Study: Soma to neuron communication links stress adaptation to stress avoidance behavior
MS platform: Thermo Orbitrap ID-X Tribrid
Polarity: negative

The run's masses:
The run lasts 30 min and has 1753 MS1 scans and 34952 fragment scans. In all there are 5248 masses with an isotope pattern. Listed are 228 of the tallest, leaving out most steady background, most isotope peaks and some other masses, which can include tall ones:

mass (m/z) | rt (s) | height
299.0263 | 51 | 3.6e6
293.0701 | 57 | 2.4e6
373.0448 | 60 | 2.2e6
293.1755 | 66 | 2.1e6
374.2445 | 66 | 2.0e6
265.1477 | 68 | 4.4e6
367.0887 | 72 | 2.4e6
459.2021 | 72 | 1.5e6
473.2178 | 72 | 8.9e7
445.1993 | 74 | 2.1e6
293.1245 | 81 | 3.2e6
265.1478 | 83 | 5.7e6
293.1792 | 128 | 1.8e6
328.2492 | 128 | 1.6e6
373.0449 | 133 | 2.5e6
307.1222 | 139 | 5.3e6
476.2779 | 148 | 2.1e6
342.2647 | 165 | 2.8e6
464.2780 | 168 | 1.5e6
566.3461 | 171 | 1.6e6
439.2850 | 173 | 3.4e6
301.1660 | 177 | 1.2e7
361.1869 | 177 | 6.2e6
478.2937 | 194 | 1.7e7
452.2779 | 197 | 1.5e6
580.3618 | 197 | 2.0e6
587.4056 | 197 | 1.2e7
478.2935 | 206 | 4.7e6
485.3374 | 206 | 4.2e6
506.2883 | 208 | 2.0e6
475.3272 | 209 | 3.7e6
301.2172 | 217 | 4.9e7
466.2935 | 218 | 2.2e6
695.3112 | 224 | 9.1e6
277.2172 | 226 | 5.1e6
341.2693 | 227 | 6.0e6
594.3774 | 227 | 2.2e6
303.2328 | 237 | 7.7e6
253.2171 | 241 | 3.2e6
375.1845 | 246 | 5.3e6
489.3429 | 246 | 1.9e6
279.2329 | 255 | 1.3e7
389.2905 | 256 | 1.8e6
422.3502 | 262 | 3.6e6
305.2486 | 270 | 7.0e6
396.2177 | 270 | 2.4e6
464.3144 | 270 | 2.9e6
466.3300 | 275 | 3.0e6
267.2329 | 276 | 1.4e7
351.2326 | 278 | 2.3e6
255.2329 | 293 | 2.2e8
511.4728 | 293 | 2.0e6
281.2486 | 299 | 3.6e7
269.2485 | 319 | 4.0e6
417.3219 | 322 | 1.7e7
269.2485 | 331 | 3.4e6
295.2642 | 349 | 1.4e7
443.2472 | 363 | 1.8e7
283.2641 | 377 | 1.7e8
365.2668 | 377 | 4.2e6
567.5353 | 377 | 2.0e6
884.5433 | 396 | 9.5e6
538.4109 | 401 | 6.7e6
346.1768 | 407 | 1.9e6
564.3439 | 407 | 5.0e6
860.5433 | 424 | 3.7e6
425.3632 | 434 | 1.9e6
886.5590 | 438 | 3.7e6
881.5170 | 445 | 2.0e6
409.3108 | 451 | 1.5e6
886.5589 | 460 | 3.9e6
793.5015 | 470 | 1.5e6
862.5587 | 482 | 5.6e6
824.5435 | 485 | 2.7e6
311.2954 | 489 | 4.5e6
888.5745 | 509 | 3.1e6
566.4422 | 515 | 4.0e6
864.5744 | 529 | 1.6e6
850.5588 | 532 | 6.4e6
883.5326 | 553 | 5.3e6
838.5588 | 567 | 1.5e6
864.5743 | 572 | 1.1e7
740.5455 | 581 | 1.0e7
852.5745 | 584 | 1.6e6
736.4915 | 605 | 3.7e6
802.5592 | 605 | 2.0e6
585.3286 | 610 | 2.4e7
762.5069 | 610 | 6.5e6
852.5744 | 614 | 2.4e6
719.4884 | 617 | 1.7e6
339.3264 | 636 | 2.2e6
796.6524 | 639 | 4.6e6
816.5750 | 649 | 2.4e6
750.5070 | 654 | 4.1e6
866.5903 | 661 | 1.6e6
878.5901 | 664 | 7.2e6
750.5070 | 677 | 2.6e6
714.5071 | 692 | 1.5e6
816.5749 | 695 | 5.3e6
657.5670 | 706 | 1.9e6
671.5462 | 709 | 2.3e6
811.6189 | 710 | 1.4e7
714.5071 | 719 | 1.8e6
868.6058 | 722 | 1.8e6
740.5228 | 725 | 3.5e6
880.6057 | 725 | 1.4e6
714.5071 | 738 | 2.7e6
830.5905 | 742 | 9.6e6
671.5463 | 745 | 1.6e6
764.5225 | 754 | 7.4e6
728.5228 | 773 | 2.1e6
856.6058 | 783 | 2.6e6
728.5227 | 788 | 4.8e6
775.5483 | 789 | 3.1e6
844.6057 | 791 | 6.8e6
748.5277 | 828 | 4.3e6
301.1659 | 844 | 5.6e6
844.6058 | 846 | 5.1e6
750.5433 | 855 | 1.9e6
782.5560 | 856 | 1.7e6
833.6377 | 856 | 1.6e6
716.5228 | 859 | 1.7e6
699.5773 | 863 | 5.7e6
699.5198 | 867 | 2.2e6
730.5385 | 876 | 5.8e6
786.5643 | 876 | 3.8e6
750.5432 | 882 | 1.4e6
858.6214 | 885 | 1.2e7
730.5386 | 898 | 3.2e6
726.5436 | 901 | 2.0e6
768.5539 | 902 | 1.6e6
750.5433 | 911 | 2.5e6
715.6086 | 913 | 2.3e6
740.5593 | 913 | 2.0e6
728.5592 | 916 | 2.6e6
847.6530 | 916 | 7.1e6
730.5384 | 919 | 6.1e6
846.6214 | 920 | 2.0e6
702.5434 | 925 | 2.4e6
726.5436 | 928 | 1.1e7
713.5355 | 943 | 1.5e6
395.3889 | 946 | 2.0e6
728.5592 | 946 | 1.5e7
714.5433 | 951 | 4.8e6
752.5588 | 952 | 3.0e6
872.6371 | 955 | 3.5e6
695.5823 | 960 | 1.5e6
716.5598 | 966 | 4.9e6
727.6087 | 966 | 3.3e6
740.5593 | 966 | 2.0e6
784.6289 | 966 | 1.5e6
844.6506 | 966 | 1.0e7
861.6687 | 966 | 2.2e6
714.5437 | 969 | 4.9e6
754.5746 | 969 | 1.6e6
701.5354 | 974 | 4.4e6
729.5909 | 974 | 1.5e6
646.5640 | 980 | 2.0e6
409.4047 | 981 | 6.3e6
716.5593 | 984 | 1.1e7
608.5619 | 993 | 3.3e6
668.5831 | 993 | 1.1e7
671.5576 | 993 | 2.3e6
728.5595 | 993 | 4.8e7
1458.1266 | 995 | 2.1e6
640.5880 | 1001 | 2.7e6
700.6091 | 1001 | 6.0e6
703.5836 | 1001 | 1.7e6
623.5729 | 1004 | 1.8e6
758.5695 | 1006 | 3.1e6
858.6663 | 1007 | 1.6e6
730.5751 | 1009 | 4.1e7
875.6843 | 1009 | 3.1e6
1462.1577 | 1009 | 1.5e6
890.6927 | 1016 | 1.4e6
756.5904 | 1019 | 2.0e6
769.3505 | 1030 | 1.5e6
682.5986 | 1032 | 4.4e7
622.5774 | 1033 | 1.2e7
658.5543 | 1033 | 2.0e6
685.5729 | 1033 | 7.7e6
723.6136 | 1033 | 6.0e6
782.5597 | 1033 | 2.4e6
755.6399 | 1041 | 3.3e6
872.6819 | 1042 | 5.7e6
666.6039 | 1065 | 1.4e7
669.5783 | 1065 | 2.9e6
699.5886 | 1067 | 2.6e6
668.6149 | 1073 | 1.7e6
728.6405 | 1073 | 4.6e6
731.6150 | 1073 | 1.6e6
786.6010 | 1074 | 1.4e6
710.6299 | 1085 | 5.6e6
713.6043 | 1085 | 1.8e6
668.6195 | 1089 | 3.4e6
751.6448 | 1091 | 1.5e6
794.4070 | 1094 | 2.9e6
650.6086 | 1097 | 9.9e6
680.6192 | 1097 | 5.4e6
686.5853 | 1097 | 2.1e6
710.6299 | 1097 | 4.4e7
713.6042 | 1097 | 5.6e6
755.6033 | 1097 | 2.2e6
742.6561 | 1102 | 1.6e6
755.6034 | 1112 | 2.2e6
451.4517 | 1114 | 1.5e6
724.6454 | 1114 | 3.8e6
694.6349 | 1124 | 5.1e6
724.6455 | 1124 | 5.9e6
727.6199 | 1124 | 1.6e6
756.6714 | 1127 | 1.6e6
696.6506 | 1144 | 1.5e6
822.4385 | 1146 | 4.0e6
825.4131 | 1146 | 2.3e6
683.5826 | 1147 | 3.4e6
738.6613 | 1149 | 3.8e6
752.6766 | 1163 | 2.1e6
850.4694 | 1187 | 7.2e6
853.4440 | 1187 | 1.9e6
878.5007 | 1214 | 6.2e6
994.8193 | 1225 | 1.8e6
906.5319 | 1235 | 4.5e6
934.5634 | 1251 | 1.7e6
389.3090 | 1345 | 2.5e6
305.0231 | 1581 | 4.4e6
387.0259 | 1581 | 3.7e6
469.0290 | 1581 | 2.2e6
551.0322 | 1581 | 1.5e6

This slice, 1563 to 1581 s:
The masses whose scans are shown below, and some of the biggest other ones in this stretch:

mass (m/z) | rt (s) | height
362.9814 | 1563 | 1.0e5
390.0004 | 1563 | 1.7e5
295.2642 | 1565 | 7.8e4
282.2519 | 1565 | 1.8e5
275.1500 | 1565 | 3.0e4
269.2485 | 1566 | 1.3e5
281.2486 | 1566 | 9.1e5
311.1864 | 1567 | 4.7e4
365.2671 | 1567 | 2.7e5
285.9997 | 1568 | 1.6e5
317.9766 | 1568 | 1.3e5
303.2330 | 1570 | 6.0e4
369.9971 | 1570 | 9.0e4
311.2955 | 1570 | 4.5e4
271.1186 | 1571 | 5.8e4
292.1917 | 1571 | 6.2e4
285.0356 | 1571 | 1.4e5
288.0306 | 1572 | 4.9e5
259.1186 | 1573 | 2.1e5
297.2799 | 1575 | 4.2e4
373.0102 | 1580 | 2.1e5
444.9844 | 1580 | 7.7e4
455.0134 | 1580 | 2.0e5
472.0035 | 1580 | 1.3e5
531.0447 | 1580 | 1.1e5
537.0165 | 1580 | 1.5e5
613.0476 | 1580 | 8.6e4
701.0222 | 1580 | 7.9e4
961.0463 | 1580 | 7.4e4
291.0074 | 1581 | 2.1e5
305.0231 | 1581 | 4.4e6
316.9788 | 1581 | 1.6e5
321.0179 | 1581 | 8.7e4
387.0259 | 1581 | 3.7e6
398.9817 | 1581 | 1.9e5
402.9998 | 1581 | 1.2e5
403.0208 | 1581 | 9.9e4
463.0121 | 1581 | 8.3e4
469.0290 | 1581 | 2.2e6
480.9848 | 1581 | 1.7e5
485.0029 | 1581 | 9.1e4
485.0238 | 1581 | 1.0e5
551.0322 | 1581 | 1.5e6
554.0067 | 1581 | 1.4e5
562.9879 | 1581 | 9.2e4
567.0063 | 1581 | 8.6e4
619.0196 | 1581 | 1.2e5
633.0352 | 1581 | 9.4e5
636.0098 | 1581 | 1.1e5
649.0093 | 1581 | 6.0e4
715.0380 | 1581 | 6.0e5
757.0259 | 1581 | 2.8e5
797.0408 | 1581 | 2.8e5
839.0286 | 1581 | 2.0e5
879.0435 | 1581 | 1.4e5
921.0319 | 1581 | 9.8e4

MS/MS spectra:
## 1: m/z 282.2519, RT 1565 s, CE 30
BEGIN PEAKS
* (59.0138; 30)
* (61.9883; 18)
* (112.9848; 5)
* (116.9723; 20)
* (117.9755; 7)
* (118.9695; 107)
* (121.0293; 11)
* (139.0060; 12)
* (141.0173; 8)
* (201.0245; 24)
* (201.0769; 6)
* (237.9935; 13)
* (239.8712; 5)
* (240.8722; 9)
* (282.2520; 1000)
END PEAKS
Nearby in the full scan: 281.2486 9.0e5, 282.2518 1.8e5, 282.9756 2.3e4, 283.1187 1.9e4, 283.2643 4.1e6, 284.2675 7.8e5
Ion formula probably C18H33O2-. What was isolated is the M+1 isotope of that ion.

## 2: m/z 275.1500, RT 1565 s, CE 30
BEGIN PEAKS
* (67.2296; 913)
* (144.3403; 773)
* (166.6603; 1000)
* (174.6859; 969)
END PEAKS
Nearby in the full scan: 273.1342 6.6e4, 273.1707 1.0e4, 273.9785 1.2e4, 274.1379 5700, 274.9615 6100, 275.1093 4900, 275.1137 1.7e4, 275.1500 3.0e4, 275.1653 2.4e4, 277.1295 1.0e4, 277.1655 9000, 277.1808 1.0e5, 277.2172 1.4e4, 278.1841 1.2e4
Ion formula probably C13H23O6-. This scan alone may not settle the call. Much of the strong signal is not assigned to this ion. The spectrum may be mixed.

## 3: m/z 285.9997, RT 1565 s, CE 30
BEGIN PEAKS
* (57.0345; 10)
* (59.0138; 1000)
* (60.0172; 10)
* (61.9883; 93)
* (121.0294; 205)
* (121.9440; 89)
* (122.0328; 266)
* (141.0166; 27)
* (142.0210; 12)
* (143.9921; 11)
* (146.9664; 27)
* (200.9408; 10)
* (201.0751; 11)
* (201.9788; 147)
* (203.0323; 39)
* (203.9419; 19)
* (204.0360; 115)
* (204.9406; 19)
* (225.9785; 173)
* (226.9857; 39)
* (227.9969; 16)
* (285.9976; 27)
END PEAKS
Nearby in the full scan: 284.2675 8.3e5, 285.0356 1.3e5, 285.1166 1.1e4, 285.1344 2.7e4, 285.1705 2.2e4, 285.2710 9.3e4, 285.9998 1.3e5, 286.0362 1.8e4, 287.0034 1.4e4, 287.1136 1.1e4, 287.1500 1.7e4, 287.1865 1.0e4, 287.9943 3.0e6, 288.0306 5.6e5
Neutral losses: C2H4O2 to 225.9785. Ranked ion formulas (unconfirmed): C6H10ClN3O6P- 0.10.

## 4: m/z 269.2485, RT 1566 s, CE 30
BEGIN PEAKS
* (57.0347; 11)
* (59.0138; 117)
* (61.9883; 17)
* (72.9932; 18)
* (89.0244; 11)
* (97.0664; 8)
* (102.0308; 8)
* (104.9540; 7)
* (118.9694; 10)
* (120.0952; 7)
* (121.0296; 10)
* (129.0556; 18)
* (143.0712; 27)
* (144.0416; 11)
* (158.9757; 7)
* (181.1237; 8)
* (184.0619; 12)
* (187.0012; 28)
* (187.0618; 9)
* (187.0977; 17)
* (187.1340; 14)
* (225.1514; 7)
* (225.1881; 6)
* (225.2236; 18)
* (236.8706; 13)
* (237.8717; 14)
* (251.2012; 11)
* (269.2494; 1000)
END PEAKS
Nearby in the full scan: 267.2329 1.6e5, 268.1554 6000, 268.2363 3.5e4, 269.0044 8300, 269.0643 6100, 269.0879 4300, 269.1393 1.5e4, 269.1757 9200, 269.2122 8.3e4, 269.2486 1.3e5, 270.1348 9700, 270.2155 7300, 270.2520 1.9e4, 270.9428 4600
The ion is C17H33O2-.

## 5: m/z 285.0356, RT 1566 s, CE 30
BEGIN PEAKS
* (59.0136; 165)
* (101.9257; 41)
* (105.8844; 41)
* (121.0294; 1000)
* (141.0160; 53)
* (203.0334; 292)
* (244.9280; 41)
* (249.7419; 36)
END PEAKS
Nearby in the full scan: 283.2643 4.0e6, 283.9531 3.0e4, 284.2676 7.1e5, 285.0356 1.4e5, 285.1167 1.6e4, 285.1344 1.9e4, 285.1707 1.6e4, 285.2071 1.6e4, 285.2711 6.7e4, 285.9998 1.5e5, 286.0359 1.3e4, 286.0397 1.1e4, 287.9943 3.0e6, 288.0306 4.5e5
Ranked ion formulas (unconfirmed): C10H9N2O8- 0.44. The spectrum may be mixed.

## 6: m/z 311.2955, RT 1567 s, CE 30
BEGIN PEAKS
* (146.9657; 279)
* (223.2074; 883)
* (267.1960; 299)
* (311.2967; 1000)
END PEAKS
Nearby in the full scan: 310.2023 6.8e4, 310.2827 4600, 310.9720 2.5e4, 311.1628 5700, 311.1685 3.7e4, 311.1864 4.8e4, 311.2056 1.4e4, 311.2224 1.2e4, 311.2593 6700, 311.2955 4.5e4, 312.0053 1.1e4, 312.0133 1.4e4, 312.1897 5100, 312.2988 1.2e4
Ion formula probably C20H39O2-. Confidence 0.85. The spectrum may be mixed.
Peak formulas, by exact mass: m/z 311.2967 C20H39O2- (precursor); m/z 223.2074 C15H27O- loss of C5H12O

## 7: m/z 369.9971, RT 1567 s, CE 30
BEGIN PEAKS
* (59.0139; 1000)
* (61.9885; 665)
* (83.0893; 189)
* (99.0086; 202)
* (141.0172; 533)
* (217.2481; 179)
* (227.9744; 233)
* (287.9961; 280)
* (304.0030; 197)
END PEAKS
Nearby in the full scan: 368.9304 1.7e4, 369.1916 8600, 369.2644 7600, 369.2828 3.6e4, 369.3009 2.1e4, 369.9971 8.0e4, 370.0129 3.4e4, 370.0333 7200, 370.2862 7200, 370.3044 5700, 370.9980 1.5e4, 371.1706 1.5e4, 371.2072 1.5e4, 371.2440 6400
Likely magnesium adduct ion: MgC16H9NO6Cl-. Confidence 0.51. The spectrum may be mixed.

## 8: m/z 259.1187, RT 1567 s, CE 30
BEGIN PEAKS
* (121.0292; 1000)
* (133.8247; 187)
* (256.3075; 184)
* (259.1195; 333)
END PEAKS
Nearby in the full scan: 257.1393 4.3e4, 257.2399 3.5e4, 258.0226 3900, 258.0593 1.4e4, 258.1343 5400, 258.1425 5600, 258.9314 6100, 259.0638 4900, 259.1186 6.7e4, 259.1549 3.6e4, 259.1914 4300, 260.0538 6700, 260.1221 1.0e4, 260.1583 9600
The ion is C12H19O6-. This scan alone may not settle the call. Confidence 0.95.
Peak formulas, by exact mass: m/z 259.1195 C12H19O6- (precursor); m/z 121.0292 C7H5O2-

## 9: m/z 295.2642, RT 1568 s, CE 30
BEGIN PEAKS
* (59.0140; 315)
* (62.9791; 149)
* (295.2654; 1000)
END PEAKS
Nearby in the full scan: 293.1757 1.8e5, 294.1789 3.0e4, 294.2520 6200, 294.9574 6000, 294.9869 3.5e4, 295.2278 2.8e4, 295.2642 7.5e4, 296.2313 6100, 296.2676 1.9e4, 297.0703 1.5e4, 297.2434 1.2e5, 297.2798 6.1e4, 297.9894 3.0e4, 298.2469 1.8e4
Ion formula probably C19H35O2-. This scan alone may not settle the call. Confidence 0.83.
Peak formulas, by exact mass: m/z 295.2654 C19H35O2- (precursor); m/z 59.0140 C2H3O2-

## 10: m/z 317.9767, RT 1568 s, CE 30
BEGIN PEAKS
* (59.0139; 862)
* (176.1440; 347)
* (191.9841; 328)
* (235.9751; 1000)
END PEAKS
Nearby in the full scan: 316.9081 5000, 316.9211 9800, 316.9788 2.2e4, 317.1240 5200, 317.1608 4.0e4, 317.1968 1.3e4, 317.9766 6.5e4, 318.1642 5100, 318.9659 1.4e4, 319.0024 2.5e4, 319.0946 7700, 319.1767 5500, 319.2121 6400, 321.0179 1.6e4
Likely salt cluster ion: C6H11NO8PNaK-. This scan alone may not settle the call. Confidence 0.93.

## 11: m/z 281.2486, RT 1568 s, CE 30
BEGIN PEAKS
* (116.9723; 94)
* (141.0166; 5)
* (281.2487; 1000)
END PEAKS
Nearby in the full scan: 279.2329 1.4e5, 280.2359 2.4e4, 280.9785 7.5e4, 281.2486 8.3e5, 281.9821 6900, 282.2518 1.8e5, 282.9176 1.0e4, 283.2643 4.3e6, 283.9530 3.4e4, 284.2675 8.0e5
Ion formula probably C18H33O2-. This scan alone may not settle the call.

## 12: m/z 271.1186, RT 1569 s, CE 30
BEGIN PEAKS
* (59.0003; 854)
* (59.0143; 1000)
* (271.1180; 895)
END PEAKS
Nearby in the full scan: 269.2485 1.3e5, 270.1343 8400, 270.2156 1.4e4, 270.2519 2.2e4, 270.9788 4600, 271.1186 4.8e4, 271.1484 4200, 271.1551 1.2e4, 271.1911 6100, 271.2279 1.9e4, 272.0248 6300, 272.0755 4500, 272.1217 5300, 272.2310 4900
Ion formula probably C13H19O6-. This scan alone may not settle the call. Confidence 0.88.
Peak formulas, by exact mass: m/z 271.1180 C13H19O6- (precursor); m/z 59.0143 C2H3O2-

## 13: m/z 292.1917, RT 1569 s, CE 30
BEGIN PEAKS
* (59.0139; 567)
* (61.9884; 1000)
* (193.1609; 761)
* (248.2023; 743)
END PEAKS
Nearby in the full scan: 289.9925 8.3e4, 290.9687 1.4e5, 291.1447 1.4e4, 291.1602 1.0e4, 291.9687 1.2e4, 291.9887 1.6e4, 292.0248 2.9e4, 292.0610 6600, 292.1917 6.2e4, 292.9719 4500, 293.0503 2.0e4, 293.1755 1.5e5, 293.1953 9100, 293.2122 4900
Ion formula probably C17H26NO3-. This scan alone may not settle the call. Confidence 0.86. The spectrum may be mixed.
Peak formulas, by exact mass: m/z 248.2023 C16H26NO- loss of CO2; m/z 59.0139 C2H3O2-

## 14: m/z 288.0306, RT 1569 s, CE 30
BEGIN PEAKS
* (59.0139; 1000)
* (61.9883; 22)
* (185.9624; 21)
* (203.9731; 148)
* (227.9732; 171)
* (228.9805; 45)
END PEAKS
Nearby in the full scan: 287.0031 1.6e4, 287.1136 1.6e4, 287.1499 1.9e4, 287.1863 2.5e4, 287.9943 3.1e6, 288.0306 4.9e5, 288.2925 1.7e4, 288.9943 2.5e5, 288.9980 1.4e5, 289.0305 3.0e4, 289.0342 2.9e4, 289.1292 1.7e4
Ranked ion formulas (unconfirmed): C7H15NO7PS- 0.12. The spectrum may be mixed.

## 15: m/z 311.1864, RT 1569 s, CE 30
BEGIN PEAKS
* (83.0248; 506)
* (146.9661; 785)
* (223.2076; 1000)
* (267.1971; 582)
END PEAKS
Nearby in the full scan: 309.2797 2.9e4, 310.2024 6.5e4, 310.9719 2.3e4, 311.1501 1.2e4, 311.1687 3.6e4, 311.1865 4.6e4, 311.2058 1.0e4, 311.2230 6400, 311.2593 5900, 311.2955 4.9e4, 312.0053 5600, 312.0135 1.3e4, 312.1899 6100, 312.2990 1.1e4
Likely formula C17H28O5 ([M-H]-, ion C17H27O5-). This scan alone may not settle the call. Confidence 0.71. The spectrum may be mixed.
Peak formulas, by exact mass: m/z 267.1971 C16H27O3- loss of CO2; m/z 223.2076 C15H27O- loss of C2O4
Chance of each structure for C17H28O5 [M-H]-: 0.10 11-(2-hydroxy-3,4-dimethyl-5-oxofuran-2-yl)undecanoic acid, CC1=C(C)C(O)(CCCCCCCCCCC(=O)O)OC1=O; 0.08 COC(C)(C)CCCC(C)CC=C(C(=O)O)C(C)=CC(=O)O; 0.82 other

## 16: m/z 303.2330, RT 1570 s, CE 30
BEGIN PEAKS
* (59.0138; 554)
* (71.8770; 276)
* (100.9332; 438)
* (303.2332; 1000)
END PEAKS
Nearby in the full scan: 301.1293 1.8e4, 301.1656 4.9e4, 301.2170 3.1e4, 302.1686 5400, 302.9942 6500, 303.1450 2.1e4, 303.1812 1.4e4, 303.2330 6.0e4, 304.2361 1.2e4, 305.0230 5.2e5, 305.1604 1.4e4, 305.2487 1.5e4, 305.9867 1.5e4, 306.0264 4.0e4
The ion is C20H31O2-. This scan alone may not settle the call.

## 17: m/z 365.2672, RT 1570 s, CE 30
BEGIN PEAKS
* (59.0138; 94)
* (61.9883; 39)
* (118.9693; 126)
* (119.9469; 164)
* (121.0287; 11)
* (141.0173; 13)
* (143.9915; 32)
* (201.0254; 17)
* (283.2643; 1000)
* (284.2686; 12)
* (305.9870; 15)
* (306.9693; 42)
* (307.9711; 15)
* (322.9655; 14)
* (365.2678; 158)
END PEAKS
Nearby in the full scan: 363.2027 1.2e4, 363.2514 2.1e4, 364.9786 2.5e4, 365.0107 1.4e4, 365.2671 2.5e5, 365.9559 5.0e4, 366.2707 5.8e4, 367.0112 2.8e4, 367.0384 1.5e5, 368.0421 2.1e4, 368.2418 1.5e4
Ion formula probably C20H38NaO4-. Another ion of the same compound would help confirm this. Confidence 0.56.
Peak formulas, by exact mass: m/z 365.2678 C20H38NaO4- (precursor); m/z 283.2643 C18H35O2- loss of C2H3NaO2; m/z 59.0138 C2H3O2-

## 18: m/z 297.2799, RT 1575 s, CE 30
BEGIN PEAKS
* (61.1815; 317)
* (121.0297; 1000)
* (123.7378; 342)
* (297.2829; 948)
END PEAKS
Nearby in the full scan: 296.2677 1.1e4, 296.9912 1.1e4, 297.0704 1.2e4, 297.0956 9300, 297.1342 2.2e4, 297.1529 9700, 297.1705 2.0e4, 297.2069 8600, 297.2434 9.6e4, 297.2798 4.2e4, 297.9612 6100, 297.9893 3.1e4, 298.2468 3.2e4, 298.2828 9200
Ion formula probably C19H37O2-. This scan alone may not settle the call. The spectrum may be mixed.

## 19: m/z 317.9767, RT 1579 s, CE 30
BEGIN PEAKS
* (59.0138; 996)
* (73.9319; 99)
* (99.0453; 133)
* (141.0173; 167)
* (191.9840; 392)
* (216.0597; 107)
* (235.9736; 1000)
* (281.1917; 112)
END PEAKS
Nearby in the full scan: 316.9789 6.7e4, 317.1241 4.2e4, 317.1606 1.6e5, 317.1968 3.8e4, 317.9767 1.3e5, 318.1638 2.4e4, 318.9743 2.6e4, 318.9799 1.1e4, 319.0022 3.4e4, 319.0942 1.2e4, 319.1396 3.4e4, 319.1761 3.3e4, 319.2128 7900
Likely salt cluster ion: C6H11NO8PNaK-. This scan alone may not settle the call. Confidence 0.93.

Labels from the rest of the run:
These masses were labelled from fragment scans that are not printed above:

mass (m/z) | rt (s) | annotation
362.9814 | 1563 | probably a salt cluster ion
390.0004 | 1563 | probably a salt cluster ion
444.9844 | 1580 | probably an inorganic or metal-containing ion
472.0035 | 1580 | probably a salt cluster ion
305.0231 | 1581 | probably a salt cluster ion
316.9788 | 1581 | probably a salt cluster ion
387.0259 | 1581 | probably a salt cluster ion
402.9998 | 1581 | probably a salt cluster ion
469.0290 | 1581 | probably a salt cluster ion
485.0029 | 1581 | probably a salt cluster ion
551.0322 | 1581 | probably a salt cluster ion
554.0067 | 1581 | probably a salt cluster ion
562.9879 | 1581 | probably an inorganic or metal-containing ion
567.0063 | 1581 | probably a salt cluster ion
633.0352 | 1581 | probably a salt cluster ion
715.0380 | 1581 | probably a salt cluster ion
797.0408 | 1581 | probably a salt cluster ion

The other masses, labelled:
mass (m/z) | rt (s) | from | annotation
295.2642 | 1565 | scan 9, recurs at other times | tentatively C19H35O2- (perhaps background, or a peak's tail)
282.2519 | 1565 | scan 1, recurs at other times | perhaps an isotope peak of C18H33O2- (perhaps background, or a peak's tail)
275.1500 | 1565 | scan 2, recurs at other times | tentatively C13H23O6- (the spectrum may be mixed) (perhaps background, or a peak's tail)
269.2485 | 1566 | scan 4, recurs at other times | probably C17H33O2- (perhaps background, or a peak's tail)
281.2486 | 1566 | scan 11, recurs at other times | tentatively C18H33O2- (perhaps background, or a peak's tail)
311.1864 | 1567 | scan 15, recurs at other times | probably C17H28O5 [M-H]- (the spectrum may be mixed) (perhaps background, or a peak's tail)
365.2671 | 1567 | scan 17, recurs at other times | tentatively C20H38NaO4- (perhaps background, or a peak's tail)
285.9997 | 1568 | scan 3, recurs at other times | unassigned (perhaps background, or a peak's tail)
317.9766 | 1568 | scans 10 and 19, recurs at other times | probably a salt cluster ion (perhaps background, or a peak's tail)
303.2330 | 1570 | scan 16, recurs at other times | probably C20H31O2- (perhaps background, or a peak's tail)
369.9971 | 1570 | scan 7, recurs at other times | probably a magnesium adduct ion (perhaps background, or a peak's tail)
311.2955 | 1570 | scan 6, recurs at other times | tentatively C20H39O2- (the spectrum may be mixed) (perhaps background, or a peak's tail)
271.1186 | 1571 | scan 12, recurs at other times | tentatively C13H19O6- (perhaps background, or a peak's tail)
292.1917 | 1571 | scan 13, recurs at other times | tentatively C17H26NO3- (the spectrum may be mixed) (perhaps background, or a peak's tail)
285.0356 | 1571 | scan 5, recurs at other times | unassigned (perhaps background, or a peak's tail)
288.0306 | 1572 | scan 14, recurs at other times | unassigned (perhaps background, or a peak's tail)
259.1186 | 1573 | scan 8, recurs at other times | probably C12H19O6- (perhaps background, or a peak's tail)
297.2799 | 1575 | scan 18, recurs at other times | tentatively C19H37O2- (the spectrum may be mixed) (perhaps background, or a peak's tail)
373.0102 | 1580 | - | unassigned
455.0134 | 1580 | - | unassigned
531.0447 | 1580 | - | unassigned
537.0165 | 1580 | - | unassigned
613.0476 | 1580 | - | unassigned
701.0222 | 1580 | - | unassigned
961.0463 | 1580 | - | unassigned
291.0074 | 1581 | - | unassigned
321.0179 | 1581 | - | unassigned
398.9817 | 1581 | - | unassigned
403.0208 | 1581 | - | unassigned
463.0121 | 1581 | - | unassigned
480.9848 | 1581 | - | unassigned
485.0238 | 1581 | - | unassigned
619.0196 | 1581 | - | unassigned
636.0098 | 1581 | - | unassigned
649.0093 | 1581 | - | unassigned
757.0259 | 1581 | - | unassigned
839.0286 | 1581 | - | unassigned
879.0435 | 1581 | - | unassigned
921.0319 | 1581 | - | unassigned